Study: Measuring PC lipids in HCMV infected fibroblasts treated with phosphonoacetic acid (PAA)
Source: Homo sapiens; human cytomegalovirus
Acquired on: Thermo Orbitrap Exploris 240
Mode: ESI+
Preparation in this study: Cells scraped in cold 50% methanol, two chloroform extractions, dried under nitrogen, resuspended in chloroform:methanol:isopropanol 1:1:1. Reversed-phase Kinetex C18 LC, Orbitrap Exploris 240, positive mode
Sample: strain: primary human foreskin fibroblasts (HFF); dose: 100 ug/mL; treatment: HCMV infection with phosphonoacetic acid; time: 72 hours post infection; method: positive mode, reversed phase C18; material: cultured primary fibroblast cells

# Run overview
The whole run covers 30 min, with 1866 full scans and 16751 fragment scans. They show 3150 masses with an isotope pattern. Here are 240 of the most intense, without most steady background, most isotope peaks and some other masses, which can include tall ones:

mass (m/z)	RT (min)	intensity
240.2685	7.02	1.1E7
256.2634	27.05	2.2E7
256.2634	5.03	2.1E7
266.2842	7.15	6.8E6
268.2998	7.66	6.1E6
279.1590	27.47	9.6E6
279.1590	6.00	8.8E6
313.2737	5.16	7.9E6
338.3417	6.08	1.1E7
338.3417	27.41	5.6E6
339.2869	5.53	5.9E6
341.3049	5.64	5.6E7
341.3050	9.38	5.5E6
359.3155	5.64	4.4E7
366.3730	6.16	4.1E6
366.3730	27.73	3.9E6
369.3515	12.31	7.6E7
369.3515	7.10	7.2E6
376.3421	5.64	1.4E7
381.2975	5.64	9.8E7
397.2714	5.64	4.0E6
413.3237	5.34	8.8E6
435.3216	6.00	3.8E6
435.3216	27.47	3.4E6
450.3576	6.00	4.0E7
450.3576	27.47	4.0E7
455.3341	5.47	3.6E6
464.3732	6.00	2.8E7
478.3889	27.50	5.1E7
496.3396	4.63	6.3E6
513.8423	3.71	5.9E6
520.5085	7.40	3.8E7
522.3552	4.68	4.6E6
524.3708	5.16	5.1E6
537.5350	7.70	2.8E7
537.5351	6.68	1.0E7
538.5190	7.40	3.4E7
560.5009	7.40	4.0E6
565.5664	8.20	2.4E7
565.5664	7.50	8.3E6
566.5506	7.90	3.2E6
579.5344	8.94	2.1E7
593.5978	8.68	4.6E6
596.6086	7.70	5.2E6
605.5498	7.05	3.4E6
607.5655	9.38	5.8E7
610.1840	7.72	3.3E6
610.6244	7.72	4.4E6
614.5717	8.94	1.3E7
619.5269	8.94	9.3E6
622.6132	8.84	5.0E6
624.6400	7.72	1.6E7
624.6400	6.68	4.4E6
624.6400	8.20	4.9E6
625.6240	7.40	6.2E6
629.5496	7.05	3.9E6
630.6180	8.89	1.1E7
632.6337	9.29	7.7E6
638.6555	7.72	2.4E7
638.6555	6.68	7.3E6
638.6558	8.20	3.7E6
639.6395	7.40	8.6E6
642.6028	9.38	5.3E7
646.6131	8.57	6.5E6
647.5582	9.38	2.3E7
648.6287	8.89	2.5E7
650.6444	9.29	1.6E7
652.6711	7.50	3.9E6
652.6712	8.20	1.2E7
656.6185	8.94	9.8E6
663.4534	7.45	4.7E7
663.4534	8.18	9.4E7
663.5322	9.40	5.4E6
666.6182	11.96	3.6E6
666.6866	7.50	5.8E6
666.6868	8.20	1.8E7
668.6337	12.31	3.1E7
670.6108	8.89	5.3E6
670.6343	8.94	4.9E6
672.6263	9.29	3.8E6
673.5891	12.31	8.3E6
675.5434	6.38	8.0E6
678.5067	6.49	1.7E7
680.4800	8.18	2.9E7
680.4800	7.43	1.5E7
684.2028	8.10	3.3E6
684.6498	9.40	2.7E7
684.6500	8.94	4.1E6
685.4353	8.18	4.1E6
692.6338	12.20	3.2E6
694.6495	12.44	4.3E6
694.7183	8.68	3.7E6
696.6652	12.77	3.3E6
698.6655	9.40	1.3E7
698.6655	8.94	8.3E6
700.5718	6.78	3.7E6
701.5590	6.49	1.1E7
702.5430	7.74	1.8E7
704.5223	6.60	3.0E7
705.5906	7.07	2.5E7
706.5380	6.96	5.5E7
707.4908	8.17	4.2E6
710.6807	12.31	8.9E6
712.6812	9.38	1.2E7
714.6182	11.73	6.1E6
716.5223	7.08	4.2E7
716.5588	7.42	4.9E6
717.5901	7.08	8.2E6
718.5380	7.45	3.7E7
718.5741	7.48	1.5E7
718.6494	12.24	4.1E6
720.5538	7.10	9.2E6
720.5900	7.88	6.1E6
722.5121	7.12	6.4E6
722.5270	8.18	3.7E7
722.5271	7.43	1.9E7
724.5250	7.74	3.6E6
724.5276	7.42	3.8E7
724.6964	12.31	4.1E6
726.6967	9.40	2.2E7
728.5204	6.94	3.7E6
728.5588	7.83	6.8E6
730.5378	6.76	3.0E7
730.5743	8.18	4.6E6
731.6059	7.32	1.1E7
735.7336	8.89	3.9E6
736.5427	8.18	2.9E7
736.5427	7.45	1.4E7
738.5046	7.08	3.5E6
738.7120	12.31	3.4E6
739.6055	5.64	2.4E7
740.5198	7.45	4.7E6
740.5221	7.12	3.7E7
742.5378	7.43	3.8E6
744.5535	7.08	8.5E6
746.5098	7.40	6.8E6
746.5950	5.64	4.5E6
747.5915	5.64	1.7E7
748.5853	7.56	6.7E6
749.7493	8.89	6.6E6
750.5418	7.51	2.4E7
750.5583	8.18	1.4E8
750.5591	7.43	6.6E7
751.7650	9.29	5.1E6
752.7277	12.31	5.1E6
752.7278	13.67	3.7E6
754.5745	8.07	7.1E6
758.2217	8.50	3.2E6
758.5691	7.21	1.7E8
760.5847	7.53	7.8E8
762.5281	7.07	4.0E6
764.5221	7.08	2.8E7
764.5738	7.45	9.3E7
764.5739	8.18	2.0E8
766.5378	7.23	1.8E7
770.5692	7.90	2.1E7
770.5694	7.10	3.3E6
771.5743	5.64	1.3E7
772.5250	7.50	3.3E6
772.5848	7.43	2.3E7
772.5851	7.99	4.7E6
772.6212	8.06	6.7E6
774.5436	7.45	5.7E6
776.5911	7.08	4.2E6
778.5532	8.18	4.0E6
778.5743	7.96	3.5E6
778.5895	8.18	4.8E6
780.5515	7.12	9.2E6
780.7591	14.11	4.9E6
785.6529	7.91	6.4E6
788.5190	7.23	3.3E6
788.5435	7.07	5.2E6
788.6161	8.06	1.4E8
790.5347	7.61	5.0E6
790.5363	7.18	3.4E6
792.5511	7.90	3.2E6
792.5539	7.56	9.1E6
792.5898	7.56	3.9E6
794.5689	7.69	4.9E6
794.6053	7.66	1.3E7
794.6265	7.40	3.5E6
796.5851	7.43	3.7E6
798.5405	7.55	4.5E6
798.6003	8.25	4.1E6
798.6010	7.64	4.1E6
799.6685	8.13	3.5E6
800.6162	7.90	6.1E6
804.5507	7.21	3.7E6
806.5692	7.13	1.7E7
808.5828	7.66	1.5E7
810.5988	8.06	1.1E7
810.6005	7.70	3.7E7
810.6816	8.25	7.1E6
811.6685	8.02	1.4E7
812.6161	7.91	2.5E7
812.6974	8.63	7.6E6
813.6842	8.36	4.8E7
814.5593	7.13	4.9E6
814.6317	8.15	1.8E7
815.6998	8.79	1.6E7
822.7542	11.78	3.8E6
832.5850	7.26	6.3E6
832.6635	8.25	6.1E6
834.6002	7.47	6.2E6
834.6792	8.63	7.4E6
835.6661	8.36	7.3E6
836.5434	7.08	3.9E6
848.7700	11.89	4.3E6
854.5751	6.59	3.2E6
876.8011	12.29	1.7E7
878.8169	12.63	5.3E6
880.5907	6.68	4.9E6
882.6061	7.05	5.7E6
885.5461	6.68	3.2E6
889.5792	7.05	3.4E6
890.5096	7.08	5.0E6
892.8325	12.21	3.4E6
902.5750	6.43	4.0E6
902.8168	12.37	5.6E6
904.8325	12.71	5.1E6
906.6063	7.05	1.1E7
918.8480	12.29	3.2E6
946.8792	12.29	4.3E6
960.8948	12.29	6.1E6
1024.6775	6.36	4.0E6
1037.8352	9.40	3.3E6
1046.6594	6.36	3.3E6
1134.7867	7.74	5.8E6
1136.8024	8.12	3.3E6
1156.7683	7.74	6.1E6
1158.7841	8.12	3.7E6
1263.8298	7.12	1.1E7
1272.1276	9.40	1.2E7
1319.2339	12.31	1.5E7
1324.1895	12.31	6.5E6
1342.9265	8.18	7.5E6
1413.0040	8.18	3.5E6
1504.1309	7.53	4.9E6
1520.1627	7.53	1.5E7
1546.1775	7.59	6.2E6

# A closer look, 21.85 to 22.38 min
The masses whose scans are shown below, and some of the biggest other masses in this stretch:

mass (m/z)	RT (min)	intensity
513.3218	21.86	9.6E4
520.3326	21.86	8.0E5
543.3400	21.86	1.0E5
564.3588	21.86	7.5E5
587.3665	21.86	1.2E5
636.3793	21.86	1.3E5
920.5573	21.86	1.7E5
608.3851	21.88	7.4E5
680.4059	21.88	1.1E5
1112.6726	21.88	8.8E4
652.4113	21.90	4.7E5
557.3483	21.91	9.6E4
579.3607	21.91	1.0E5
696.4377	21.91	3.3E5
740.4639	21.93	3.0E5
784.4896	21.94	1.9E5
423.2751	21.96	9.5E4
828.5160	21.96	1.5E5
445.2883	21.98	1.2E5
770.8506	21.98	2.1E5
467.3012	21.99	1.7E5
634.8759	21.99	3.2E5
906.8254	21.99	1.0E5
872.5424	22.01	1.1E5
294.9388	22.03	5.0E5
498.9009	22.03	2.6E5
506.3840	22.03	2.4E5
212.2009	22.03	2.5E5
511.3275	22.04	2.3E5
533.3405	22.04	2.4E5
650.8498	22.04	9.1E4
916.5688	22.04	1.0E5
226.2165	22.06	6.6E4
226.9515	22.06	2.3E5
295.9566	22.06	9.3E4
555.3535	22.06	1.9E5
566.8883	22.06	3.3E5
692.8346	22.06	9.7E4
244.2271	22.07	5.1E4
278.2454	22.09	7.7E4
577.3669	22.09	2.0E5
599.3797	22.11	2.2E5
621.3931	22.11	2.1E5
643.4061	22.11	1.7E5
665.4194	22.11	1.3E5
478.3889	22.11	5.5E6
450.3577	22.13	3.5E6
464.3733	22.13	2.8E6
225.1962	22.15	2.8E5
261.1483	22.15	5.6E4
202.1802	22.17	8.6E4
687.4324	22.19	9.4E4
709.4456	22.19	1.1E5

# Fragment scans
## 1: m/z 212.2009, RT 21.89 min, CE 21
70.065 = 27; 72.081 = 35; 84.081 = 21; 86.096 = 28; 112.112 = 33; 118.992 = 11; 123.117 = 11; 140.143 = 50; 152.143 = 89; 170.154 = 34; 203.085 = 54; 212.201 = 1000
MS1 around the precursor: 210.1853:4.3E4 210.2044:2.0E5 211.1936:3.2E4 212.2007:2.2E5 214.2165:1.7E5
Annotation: Ion formula C13H26NO+; adduct and structure open.

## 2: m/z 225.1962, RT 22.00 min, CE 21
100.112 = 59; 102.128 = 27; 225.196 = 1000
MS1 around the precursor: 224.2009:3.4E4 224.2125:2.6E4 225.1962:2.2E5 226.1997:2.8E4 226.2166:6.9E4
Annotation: Best structure, with high confidence: Dicyclohexylurea, O=C(NC1CCCCC1)NC1CCCCC1 (C13H24N2O, [M+H]+). Likely class: Organic carbonic acids and derivatives.
Possible structures for C13H24N2O [M+H]+ (probability): Dicyclohexylurea, O=C(NC1CCCCC1)NC1CCCCC1, p=92%; not listed, p=8%

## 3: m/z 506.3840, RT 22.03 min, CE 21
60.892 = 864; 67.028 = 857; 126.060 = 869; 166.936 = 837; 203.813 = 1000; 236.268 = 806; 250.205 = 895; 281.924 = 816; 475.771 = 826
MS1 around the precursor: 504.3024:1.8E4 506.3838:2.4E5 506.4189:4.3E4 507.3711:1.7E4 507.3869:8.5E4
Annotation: Tentative composition C30H52NO5+. This scan alone may not settle the call. Much of the strong signal is not assigned to this ion.

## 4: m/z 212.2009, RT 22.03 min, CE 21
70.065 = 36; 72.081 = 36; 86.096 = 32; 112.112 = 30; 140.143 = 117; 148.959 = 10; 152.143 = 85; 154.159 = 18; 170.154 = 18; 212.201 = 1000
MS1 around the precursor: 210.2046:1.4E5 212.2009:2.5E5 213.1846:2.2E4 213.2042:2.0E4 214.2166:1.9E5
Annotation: Fragments: 152.143 C10H18N+, 140.143 C9H18N+, 72.081 C4H10N+, 70.065 C4H8N+. Ion formula C13H26NO+; adduct and structure open.

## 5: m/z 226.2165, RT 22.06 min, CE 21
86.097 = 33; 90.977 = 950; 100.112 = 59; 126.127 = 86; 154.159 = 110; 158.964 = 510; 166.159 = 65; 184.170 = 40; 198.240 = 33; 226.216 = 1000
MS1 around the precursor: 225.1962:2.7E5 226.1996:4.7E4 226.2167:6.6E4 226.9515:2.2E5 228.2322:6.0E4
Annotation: Ion formula C14H28NO+; adduct and structure open. This scan alone may not settle the call.

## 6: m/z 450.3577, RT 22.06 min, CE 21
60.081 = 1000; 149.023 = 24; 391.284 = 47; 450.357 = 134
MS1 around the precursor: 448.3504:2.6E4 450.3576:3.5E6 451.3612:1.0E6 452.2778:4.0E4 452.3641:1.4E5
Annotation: Fragment formulas: 391.284 C24H39O4+, 60.081 C3H10N+. Ion formula C27H48NO4+; adduct and structure open.

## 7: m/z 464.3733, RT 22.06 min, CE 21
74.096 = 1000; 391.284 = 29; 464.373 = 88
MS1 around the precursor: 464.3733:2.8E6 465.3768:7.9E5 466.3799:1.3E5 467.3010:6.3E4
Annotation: Tentative composition C28H50NO4+.

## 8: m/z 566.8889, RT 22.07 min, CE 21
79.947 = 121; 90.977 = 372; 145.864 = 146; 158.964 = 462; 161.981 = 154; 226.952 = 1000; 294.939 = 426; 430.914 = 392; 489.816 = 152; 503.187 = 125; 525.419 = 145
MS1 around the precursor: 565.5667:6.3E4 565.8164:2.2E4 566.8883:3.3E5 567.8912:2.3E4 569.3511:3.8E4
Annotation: Reads as salt cluster ion.

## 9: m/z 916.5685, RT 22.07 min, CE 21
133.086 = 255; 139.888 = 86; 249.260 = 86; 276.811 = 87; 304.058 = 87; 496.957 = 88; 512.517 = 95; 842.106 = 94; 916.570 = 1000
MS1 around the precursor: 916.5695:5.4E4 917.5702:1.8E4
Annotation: Tentative composition C40H86NO21+. This scan alone may not settle the call.

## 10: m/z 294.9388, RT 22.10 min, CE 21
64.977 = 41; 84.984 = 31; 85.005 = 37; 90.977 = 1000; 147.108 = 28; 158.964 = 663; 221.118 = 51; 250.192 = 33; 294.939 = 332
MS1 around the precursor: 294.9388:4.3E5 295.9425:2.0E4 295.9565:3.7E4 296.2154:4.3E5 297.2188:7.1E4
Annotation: Reads as salt cluster ion.

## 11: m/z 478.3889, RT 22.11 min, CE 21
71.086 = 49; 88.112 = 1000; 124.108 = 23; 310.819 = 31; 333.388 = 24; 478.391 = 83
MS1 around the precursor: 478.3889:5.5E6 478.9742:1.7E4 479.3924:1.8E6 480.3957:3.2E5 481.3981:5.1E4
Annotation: Ion formula C29H52NO4+; adduct and structure open.

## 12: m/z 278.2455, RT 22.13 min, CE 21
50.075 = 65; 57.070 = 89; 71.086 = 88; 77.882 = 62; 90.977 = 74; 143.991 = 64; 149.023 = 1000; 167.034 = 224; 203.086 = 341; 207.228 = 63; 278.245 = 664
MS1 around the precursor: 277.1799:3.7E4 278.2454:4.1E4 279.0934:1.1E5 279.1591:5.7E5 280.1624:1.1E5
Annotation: Formula: undetermined. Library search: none.

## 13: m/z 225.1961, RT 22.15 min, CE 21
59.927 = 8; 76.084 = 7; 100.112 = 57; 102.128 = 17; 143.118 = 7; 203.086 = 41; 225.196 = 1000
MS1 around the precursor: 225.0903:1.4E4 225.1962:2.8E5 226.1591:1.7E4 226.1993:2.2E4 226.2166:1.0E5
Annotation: Tentative composition C13H25N2O+.
Possible structures for C13H24N2O [M+H]+ (probability): Dicyclohexylurea, O=C(NC1CCCCC1)NC1CCCCC1, p=21%; not listed, p=79%

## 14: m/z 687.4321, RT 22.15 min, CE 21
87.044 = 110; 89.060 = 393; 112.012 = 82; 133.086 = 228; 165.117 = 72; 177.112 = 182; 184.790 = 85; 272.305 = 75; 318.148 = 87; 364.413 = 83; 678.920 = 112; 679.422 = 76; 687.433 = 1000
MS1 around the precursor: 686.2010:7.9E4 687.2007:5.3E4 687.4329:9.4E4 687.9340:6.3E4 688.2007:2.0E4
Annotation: Formula: undetermined. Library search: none. The spectrum may be mixed.

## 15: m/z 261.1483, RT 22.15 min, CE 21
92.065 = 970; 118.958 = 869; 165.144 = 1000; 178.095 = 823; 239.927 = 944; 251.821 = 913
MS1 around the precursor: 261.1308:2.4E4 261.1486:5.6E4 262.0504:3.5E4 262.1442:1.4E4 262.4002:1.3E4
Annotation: Ion formula C16H21O3+; adduct and structure open. Another ion of the same compound would help confirm this.

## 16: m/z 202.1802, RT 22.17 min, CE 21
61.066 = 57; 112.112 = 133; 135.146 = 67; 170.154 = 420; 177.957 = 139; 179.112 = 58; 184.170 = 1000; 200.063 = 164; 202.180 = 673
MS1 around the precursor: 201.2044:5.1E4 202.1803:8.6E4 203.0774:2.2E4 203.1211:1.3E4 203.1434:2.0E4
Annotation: C11H24NO2+; most likely C11H23NO2 as [M+H]+. No structure assigned.
Possible structures for C11H23NO2 [M+H]+ (probability): 11-aminoundecanoicacid, NCCCCCCCCCCC(=O)O, p=11%; not listed, p=89%

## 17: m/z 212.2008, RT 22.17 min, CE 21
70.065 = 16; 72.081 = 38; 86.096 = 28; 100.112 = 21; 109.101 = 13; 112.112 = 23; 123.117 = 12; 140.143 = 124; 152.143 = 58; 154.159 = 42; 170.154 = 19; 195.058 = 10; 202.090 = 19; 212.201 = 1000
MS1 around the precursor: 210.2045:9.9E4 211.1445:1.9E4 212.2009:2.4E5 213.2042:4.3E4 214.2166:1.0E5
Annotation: Fragment formulas: 154.159 C10H20N+, 152.143 C10H18N+, 140.143 C9H18N+, 112.112 C7H14N+, 86.096 C5H12N+, 72.081 C4H10N+. Ion formula C13H26NO+; adduct and structure open.

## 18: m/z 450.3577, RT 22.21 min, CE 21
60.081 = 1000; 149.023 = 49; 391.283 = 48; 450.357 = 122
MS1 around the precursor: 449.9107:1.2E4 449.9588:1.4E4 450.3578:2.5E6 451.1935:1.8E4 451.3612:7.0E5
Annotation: Ion formula C27H48NO4+; adduct and structure open.

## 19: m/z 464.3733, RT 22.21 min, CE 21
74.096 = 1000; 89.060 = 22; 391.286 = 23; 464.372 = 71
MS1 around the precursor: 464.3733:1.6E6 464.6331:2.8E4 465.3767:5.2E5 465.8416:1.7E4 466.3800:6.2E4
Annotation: Tentative composition C28H50NO4+.

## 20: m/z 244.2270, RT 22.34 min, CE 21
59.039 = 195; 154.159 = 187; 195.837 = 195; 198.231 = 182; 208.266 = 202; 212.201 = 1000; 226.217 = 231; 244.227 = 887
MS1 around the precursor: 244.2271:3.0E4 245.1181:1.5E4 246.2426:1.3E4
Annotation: Assigned product ions: 226.217 C14H28NO+, 212.201 C13H26NO+. Ion formula C14H30NO2+; adduct and structure open.

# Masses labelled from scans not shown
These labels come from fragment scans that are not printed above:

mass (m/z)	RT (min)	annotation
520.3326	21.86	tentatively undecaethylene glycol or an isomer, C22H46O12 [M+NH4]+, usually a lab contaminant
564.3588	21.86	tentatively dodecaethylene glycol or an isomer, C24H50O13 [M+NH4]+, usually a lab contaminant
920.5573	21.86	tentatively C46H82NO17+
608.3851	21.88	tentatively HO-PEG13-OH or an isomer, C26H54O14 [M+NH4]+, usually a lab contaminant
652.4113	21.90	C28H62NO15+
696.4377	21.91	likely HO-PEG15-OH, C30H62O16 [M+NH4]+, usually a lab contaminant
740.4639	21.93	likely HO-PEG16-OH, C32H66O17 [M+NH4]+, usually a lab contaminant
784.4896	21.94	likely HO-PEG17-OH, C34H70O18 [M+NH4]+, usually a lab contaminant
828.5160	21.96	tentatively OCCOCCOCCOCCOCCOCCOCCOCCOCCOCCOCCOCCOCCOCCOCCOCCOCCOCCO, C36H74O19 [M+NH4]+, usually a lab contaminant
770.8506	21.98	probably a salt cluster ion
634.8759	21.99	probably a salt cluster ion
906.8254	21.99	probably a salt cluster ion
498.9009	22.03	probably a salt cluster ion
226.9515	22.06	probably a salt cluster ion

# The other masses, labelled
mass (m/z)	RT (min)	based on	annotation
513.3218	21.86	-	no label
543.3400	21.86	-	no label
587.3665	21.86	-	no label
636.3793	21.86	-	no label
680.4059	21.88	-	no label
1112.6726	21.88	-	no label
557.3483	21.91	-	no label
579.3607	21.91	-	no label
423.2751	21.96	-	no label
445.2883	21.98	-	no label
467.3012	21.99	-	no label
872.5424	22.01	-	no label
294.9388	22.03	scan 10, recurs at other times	probably a salt cluster ion (perhaps background, or a peak's tail)
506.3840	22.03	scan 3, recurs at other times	tentatively C30H52NO5+ (the spectrum may be mixed) (perhaps background, or a peak's tail)
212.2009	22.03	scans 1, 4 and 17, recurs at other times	C13H26NO+ (perhaps background, or a peak's tail)
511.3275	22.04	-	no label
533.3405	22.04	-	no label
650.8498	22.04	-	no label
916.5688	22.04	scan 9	tentatively C40H86NO21+
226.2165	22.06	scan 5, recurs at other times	probably C14H28NO+ (perhaps background, or a peak's tail)
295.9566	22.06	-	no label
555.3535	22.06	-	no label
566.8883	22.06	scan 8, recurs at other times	probably a salt cluster ion (perhaps background, or a peak's tail)
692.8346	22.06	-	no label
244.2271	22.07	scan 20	C14H30NO2+
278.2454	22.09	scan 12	no label
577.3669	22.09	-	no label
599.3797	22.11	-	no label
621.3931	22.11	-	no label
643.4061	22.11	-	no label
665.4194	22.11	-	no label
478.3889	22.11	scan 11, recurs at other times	C29H52NO4+ (perhaps background, or a peak's tail)
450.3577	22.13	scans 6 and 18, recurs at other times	C27H48NO4+ (perhaps background, or a peak's tail)
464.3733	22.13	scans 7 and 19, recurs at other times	tentatively C28H50NO4+ (perhaps background, or a peak's tail)
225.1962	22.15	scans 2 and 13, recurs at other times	Dicyclohexylurea, C13H24N2O [M+H]+, usually a lab contaminant (perhaps background, or a peak's tail)
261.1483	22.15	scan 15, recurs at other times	probably C16H21O3+ (perhaps background, or a peak's tail)
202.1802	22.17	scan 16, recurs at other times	probably C11H23NO2 [M+H]+ (perhaps background, or a peak's tail)
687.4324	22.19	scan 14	no label
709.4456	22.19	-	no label